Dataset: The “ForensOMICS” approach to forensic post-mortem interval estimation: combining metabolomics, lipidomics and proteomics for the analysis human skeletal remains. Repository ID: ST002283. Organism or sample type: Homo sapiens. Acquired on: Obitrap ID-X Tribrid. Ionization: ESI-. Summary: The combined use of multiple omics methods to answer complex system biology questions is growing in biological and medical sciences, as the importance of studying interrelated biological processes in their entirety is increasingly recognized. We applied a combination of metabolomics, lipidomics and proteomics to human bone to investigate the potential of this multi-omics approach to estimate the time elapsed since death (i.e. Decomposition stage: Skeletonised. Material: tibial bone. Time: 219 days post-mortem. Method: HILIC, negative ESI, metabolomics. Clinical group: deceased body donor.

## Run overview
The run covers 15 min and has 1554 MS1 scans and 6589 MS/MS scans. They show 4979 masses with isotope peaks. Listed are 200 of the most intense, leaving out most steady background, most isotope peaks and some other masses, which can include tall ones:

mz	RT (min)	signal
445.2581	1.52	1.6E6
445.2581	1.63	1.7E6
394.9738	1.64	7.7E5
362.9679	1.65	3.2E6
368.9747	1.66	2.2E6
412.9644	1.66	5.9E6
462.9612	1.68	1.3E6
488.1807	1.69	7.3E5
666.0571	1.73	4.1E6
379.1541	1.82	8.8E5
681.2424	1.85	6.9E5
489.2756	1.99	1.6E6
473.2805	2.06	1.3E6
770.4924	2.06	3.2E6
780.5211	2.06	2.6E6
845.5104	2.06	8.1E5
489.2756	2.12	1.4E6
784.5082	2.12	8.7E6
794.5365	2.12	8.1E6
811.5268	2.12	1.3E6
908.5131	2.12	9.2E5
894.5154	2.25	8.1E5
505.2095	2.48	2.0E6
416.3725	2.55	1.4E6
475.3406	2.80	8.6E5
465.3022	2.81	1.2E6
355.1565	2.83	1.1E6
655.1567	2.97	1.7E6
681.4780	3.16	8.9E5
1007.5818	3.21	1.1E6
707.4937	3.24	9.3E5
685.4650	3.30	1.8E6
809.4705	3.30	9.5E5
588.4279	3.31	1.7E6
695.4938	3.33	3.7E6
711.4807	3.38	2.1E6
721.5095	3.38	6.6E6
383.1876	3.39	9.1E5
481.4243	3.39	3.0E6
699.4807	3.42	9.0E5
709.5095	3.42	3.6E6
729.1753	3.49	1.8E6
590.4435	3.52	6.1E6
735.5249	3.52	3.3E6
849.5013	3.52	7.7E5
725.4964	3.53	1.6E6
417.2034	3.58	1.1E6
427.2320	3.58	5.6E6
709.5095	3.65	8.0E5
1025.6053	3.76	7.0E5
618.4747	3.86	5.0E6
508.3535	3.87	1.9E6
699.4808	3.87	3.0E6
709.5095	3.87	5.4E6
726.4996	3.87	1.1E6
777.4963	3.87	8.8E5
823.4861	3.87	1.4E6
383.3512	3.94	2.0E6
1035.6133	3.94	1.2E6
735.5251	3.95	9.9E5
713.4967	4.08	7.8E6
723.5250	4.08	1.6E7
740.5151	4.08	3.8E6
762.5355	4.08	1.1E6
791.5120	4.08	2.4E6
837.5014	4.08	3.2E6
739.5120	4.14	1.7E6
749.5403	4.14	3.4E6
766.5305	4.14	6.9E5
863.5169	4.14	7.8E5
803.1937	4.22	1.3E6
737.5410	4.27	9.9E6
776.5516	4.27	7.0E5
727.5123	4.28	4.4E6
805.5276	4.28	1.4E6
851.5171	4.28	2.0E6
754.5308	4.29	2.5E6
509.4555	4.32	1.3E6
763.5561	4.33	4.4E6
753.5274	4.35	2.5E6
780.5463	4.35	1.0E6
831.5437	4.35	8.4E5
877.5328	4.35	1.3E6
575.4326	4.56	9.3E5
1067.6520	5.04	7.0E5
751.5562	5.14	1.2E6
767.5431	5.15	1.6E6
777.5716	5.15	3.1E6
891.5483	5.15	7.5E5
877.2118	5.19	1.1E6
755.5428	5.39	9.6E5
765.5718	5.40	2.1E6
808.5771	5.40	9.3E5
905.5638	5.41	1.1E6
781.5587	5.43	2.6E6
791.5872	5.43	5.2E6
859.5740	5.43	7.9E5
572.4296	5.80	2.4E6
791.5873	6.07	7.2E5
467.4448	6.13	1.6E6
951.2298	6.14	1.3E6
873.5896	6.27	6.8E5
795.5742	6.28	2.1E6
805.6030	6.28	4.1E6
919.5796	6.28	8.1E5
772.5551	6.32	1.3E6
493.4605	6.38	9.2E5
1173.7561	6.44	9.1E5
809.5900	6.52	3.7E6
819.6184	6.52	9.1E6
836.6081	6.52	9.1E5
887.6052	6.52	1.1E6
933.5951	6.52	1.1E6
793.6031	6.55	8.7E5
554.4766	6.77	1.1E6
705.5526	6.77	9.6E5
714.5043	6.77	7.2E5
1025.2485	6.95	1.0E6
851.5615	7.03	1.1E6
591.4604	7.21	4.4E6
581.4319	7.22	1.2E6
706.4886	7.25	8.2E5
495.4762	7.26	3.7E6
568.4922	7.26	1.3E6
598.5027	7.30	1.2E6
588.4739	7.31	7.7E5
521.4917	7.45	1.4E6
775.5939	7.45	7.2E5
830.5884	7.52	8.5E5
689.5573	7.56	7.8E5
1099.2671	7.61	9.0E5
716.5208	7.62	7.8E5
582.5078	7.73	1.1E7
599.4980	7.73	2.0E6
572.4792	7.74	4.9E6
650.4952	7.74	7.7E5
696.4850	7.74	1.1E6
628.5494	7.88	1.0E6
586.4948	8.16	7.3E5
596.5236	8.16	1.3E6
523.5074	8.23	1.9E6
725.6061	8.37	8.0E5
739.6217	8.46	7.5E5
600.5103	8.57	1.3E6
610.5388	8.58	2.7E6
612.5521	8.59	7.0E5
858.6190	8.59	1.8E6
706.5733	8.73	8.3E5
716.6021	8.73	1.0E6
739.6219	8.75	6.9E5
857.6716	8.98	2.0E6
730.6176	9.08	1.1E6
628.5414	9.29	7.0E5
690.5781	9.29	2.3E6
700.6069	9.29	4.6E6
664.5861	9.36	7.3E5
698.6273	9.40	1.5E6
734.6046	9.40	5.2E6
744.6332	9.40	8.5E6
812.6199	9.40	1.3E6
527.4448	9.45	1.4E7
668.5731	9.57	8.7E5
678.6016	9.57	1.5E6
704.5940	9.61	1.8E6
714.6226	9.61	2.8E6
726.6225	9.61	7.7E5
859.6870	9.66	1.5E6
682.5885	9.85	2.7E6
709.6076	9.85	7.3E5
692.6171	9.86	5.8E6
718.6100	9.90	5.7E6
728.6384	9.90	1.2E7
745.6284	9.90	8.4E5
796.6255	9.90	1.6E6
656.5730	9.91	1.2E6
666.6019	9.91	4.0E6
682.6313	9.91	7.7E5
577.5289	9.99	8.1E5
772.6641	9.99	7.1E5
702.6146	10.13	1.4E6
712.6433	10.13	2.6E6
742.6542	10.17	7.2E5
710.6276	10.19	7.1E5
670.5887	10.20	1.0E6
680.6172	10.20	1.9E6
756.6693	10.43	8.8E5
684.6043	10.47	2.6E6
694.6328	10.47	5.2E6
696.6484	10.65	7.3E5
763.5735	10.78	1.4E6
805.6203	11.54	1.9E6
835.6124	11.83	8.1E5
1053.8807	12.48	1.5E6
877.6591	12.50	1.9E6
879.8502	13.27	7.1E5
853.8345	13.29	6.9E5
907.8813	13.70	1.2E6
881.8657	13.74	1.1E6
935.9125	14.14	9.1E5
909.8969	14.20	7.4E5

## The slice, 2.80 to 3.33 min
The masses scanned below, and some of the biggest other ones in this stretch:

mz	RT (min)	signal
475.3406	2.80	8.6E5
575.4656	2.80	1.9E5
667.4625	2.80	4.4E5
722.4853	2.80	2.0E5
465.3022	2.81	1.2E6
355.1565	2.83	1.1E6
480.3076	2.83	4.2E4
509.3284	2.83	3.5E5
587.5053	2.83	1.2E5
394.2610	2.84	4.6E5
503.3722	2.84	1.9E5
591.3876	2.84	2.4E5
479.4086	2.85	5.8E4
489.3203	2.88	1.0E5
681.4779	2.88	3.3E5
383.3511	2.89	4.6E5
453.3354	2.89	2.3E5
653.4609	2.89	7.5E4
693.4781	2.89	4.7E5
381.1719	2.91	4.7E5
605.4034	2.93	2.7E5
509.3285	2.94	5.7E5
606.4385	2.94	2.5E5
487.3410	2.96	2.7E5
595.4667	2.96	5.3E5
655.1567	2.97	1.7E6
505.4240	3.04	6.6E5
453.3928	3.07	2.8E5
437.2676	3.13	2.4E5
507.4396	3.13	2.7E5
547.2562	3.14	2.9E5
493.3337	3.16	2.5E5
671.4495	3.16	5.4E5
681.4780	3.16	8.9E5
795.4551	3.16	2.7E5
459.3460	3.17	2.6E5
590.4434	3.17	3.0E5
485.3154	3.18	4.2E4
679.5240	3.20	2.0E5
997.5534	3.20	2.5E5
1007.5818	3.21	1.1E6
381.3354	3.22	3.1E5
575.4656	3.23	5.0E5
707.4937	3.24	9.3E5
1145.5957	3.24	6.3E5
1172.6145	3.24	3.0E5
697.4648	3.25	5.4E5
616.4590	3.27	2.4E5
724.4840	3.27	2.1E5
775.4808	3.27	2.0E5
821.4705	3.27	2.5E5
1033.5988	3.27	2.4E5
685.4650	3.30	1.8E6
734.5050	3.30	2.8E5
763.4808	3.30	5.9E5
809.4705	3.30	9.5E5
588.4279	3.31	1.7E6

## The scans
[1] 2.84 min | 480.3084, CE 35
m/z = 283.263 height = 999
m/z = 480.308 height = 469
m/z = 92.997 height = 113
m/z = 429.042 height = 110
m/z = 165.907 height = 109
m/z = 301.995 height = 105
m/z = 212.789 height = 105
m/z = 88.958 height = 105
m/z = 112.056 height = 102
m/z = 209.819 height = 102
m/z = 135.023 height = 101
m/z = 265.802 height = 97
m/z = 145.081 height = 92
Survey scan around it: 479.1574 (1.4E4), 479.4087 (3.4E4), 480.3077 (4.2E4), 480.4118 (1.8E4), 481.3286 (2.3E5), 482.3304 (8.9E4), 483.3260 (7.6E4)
A weak lead: LPE 18:0, C23H48NO7P, [M-H]-.
Assigned peaks: 283.263 C18H35O2-; 480.308 precursor

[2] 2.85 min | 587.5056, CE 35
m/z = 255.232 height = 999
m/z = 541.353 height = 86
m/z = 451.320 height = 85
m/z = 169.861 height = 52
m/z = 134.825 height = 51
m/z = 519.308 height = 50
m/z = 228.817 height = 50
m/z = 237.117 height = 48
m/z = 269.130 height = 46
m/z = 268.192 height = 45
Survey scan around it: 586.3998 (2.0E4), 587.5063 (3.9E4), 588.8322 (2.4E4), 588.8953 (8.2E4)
Tentative composition C38H67O4-. This scan alone may not settle the call.
Assigned peaks: 255.232 C16H31O2-

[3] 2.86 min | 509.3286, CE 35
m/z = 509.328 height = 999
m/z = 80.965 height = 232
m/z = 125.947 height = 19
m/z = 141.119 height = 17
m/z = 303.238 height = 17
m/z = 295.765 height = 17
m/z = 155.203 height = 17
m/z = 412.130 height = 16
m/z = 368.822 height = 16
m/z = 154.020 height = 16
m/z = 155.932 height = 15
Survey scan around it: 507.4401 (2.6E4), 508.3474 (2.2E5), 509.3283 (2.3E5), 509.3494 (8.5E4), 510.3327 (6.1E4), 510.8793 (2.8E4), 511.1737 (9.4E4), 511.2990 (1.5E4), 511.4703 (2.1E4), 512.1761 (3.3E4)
Tentative composition C30H46NaO5-. Another ion of the same compound would help confirm this.

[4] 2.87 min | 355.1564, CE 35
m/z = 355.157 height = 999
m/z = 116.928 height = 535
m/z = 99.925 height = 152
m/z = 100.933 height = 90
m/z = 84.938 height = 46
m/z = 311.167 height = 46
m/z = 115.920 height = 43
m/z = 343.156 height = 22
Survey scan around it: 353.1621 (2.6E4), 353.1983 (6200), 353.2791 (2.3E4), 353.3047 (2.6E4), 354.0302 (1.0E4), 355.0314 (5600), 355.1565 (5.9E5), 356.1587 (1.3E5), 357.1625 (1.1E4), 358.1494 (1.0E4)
Likely iron adduct ion: FeC17H31O4-.

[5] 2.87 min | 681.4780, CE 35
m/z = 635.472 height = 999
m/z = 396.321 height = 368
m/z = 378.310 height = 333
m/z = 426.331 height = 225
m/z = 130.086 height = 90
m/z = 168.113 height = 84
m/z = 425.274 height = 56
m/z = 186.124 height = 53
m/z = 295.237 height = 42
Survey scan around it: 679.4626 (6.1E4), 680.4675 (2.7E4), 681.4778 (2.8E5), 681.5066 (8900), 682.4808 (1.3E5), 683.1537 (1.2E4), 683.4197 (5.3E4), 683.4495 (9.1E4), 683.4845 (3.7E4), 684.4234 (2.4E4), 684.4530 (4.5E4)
Ion formula C36H65N4O8-; adduct and structure open. This scan alone may not settle the call.
Assigned peaks: 130.086 C6H12NO2-; 168.113 C8H14N3O-; 186.124 C8H16N3O2-; 295.237 C17H31N2O2-; 378.310 C22H40N3O2-; 396.321 C22H42N3O3-; 425.274 C21H37N4O5-; 426.331 C23H44N3O4-; 635.472 C35H63N4O6- loss of CH2O2

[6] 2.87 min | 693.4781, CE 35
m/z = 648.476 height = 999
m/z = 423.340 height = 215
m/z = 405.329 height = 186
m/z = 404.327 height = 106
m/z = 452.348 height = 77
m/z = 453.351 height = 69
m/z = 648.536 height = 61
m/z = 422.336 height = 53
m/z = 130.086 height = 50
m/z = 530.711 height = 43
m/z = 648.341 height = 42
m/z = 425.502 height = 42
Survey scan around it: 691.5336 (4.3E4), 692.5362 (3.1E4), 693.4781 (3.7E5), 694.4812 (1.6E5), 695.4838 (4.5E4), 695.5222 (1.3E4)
Tentative formulas, best first: C35H70N2O9P-, score 0.10.

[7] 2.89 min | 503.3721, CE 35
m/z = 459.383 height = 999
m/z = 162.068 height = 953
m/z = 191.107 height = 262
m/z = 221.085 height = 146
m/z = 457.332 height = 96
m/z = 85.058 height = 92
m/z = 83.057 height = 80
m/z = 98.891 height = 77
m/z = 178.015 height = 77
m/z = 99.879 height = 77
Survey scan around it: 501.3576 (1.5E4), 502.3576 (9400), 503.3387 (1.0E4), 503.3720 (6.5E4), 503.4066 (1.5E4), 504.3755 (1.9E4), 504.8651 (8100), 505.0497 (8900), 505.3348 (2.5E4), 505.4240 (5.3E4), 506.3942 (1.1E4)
Tentative composition C31H51O5-. This scan alone may not settle the call.
Assigned peaks: 191.107 C12H15O2-; 457.332 C29H45O4- loss of C2H6O; 459.383 C30H51O3- loss of CO2

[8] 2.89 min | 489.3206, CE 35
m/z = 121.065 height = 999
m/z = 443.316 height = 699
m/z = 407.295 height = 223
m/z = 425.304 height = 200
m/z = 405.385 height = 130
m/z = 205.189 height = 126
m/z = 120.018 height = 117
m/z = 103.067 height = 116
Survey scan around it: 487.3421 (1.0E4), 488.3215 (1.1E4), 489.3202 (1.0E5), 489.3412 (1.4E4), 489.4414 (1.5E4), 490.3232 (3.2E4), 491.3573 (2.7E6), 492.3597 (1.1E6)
Ion formula C29H45O6-; adduct and structure open. Class: Prenol lipids.
Assigned peaks: 121.065 C8H9O-; 407.295 C28H39O2-; 425.304 C28H41O3- loss of CH2O2 + H2O; 443.316 C28H43O4- loss of CH2O2

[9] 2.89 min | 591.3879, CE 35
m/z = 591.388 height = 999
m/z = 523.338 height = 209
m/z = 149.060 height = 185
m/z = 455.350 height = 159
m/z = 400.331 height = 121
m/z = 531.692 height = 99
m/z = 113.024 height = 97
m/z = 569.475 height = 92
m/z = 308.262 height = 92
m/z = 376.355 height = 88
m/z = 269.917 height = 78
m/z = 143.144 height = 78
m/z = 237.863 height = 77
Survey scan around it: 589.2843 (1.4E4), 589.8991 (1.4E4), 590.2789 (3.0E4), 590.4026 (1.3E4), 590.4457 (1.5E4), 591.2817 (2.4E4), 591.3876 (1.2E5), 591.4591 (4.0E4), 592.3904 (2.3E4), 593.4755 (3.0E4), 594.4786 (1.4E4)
Likely formula C34H56O8 ([M-H]-, ion C34H55O8-). This scan alone may not settle the call.
Assigned peaks: 113.024 C5H5O3-; 143.144 C9H19O-; 149.060 C9H9O2-; 455.350 C30H47O3-; 523.338 C33H47O5-; 591.388 precursor

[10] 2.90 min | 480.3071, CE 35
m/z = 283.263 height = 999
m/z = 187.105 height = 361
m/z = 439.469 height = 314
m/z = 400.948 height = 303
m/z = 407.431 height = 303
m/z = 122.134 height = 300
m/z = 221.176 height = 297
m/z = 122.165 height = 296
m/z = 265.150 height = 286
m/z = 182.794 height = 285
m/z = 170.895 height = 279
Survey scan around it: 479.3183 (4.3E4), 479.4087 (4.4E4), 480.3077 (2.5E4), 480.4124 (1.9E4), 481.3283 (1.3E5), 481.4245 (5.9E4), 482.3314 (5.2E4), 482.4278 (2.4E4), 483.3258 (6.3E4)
Probably LPE 18:0, C23H48NO7P, as [M-H]-.

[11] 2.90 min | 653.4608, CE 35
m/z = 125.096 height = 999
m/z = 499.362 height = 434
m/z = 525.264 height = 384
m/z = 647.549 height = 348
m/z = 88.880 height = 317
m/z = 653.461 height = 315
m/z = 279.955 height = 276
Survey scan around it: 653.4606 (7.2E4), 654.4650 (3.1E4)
Tentative composition C37H65O9-.
Assigned peaks: 125.096 C8H13O-; 499.362 C28H51O7-; 653.461 precursor

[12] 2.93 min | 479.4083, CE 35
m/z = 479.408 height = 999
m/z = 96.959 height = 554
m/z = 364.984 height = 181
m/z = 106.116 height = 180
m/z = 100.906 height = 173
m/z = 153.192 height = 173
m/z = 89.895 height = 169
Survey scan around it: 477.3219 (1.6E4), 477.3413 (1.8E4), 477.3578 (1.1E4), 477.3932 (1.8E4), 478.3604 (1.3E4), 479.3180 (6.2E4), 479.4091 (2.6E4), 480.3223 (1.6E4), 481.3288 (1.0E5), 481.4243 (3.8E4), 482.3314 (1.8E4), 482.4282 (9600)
Tentative composition C30H55O4-. This scan alone may not settle the call. The spectrum may be mixed.

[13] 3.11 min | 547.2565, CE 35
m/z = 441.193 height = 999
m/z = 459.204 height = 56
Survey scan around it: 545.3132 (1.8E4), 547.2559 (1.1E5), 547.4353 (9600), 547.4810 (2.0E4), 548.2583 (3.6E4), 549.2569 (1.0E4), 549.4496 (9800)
Tentative formulas, best first: C22H44O13P-, score 0.19.

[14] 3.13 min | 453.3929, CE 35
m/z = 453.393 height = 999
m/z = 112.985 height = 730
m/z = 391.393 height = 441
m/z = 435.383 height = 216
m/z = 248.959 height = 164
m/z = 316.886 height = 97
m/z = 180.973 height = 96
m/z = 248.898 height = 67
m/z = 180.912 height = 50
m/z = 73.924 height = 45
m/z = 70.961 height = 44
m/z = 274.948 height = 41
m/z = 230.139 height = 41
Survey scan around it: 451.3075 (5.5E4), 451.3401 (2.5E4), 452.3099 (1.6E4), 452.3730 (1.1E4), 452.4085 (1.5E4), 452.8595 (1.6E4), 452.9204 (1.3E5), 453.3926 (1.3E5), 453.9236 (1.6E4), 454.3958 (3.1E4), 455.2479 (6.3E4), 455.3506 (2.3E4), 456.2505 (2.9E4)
Likely formula C28H54O4 ([M-H]-, ion C28H53O4-). The spectrum may be mixed.

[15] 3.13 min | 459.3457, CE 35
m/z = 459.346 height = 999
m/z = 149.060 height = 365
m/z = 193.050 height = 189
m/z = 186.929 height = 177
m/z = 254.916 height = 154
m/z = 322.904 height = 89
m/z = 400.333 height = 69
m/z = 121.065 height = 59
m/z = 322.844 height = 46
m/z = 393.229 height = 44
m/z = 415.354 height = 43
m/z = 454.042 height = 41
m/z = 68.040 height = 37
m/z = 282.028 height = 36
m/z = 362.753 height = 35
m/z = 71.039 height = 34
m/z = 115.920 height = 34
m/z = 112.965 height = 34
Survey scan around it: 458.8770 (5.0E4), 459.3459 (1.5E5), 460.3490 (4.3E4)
Likely formula C29H48O4 ([M-H]-, ion C29H47O4-). Class: Prenol lipids.
Assigned peaks: 121.065 C8H9O-; 149.060 C9H9O2-; 193.050 C10H9O4-; 415.354 C28H47O2- loss of CO2; 459.346 precursor
Structure candidates for C29H48O4 [M-H]-, most likely first: 18% Cc1c(O)c(C)c(C(=O)O)c2c1CCC(C)(CCCC(C)CCCC(C)CCCC(C)C)O2; 13% Cc1c(C)c2c(c(C(=O)O)c1O)CCC(C)(CCCC(C)CCCC(C)CCCC(C)C)O2; 5% Cc1c(O)c(C(=O)O)c(C)c2c1CCC(C)(CCCC(C)CCCC(C)CCCC(C)C)O2 (in silico); 64% other

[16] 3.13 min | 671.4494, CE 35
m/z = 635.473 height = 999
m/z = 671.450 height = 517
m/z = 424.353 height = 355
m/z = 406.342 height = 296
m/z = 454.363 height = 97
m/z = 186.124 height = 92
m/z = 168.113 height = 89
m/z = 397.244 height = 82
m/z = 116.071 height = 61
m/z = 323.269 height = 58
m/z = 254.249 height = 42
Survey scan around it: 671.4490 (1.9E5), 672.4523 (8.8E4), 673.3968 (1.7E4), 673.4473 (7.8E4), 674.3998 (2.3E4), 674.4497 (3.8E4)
Ion formula C38H62F3O6-; adduct and structure open. Another ion of the same compound would help confirm this.

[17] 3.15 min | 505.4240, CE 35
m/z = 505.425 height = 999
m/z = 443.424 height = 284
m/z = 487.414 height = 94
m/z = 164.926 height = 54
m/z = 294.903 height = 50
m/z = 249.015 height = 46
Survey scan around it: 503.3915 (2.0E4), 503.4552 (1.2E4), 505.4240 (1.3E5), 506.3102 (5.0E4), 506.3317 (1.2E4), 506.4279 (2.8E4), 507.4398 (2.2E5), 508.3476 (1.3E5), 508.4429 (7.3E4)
Tentative composition C32H57O4-.
Assigned peaks: 443.424 C31H55O- loss of CH2O3; 487.414 C32H55O3- loss of H2O; 505.425 precursor

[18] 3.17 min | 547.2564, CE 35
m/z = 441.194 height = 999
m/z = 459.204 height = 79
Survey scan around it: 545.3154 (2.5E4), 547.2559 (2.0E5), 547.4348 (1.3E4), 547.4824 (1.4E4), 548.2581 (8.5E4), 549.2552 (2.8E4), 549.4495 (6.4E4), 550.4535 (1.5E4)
Tentative formulas, best first: C30H35N4O6-, score 0.09.

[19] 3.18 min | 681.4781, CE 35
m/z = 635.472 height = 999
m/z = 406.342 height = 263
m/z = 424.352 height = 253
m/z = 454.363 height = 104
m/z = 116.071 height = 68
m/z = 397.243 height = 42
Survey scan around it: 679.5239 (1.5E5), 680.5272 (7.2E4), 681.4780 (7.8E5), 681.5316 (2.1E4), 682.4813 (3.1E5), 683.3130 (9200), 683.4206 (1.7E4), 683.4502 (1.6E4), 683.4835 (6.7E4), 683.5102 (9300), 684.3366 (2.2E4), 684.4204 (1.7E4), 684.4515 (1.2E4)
Ion formula C36H65N4O8-; adduct and structure open.
Assigned peaks: 116.071 C5H10NO2-; 397.243 C19H33N4O5-; 406.342 C24H44N3O2-; 424.352 C24H46N3O3-; 635.472 C35H63N4O6- loss of CH2O2

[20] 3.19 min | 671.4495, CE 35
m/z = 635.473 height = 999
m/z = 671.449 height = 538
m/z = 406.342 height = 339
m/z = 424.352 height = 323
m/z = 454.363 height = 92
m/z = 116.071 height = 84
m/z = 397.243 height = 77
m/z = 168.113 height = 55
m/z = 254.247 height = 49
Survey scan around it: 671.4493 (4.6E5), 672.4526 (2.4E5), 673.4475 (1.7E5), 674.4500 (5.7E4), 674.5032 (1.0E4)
Tentative composition C38H62F3O6-. Another ion of the same compound would help confirm this.

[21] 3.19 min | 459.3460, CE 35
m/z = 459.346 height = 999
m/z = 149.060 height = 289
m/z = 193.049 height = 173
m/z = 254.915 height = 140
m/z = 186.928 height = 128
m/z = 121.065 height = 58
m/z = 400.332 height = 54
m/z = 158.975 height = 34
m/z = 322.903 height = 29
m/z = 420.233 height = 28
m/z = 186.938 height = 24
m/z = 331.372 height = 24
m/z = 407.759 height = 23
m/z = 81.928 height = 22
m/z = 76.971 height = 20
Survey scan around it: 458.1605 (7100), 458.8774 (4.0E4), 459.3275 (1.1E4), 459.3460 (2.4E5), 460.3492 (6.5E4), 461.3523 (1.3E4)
Likely formula C29H48O4 ([M-H]-, ion C29H47O4-). Class: Prenol lipids.
Assigned peaks: 121.065 C8H9O-; 149.060 C9H9O2-; 193.049 C10H9O4-; 459.346 precursor
Structure candidates for C29H48O4 [M-H]-, most likely first: 18% Cc1c(O)c(C)c(C(=O)O)c2c1CCC(C)(CCCC(C)CCCC(C)CCCC(C)C)O2; 13% Cc1c(C)c2c(c(C(=O)O)c1O)CCC(C)(CCCC(C)CCCC(C)CCCC(C)C)O2; 5% Cc1c(O)c(C(=O)O)c(C)c2c1CCC(C)(CCCC(C)CCCC(C)CCCC(C)C)O2 (in silico); 64% other

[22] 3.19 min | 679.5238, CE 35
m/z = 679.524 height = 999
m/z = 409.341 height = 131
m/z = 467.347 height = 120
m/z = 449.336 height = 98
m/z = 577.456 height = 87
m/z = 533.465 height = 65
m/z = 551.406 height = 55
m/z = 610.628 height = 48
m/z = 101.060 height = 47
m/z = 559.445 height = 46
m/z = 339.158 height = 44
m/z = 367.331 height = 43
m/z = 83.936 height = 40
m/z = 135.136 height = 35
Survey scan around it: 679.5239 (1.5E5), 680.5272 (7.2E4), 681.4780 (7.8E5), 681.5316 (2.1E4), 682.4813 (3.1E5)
Tentative composition C39H71N2O7-.
Assigned peaks: 101.060 C5H9O2-; 367.331 C22H43N2O2-; 409.341 C24H45N2O3-; 449.336 C26H45N2O4-; 467.347 C26H47N2O5-; 533.465 C33H61N2O3-; 559.445 C34H59N2O4-; 577.456 C34H61N2O5-; 679.524 precursor

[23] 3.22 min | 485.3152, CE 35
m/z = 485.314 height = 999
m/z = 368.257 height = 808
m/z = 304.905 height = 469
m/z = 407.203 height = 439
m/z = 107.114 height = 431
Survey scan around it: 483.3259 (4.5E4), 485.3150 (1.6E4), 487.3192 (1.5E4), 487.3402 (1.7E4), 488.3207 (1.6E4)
Ion formula C32H41N2O2-; adduct and structure open. This scan alone may not settle the call.

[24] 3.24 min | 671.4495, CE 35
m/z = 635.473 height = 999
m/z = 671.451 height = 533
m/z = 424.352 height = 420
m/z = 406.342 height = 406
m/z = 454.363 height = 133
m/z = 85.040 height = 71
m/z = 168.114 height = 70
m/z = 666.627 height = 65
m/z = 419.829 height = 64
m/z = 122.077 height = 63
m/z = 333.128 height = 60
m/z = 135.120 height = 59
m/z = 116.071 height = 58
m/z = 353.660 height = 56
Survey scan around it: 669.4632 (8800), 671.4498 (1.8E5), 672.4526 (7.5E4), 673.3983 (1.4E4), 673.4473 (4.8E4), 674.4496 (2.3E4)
Tentative composition C38H62F3O6-. Another ion of the same compound would help confirm this.

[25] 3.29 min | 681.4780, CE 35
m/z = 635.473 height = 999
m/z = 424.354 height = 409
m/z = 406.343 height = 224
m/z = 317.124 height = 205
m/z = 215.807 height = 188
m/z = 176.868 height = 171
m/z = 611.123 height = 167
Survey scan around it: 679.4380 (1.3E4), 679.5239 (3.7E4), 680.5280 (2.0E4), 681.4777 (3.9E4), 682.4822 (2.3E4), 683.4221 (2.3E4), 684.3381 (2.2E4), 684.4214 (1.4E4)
Ion formula C36H65N4O8-; adduct and structure open.
Assigned peaks: 406.343 C24H44N3O2-; 635.473 C35H63N4O6- loss of CH2O2

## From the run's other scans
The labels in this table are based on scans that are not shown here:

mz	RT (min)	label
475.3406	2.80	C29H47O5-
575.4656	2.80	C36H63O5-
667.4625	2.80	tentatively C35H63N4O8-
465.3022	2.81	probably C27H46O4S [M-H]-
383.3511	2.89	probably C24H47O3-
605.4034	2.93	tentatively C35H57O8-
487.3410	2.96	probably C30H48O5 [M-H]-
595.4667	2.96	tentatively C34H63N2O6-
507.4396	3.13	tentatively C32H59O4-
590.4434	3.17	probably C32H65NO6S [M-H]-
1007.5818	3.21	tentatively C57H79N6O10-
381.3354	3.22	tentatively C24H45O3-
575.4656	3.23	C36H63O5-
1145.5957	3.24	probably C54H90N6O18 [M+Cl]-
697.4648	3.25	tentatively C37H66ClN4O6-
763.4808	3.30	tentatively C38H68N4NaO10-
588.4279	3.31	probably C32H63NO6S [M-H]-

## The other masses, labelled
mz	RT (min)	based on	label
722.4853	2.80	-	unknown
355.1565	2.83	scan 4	probably an iron adduct ion
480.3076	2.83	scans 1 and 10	likely LPE 18:0, C23H48NO7P [M-H]-
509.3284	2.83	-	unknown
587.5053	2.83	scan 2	tentatively C38H67O4-
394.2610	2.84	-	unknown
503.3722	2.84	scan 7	tentatively C31H51O5-
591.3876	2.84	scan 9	probably C34H56O8 [M-H]-
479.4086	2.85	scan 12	tentatively C30H55O4- (the spectrum may be mixed)
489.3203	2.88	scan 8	C29H45O6-
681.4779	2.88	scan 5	probably C36H65N4O8-
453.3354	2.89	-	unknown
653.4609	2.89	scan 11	tentatively C37H65O9-
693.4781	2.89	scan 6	unknown
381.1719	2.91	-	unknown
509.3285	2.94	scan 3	tentatively C30H46NaO5-
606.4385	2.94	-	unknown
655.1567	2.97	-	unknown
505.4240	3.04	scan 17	tentatively C32H57O4-
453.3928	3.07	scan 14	probably C28H54O4 [M-H]- (the spectrum may be mixed)
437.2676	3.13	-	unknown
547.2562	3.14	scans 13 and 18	unknown
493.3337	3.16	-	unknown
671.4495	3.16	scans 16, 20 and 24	probably C38H62F3O6-
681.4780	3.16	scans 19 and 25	C36H65N4O8-
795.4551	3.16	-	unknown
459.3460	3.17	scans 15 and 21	probably C29H48O4 [M-H]-
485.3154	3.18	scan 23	probably C32H41N2O2-
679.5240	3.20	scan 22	tentatively C39H71N2O7-
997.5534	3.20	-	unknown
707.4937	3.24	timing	probably [M+HCOO]- of the molecule that gives 697.4648 (tentatively C37H66N4O6)
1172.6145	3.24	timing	probably [M+NO3]- of the molecule that gives 1145.5957 (C54H90N6O18)
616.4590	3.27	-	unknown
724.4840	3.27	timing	probably [M+NO3]- of the molecule that gives 697.4648 (tentatively C37H66N4O6)
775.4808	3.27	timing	probably [M+CF3COO]- of the molecule that gives 697.4648 (tentatively C37H66N4O6)
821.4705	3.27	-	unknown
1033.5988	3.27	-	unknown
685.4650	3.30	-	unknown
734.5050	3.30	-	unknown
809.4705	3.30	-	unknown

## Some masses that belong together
- At 3.24 min, 2 masses probably come from one molecule, C54H90N6O18: 1145.5957 [M+Cl]- and 1172.6145 [M+NO3]-.
- At 3.25 min, 4 masses probably come from one molecule, C37H66N4O6: 697.4648 [M+Cl]-, 707.4937 [M+HCOO]-, 724.4840 [M+NO3]- and 775.4808 [M+CF3COO]-.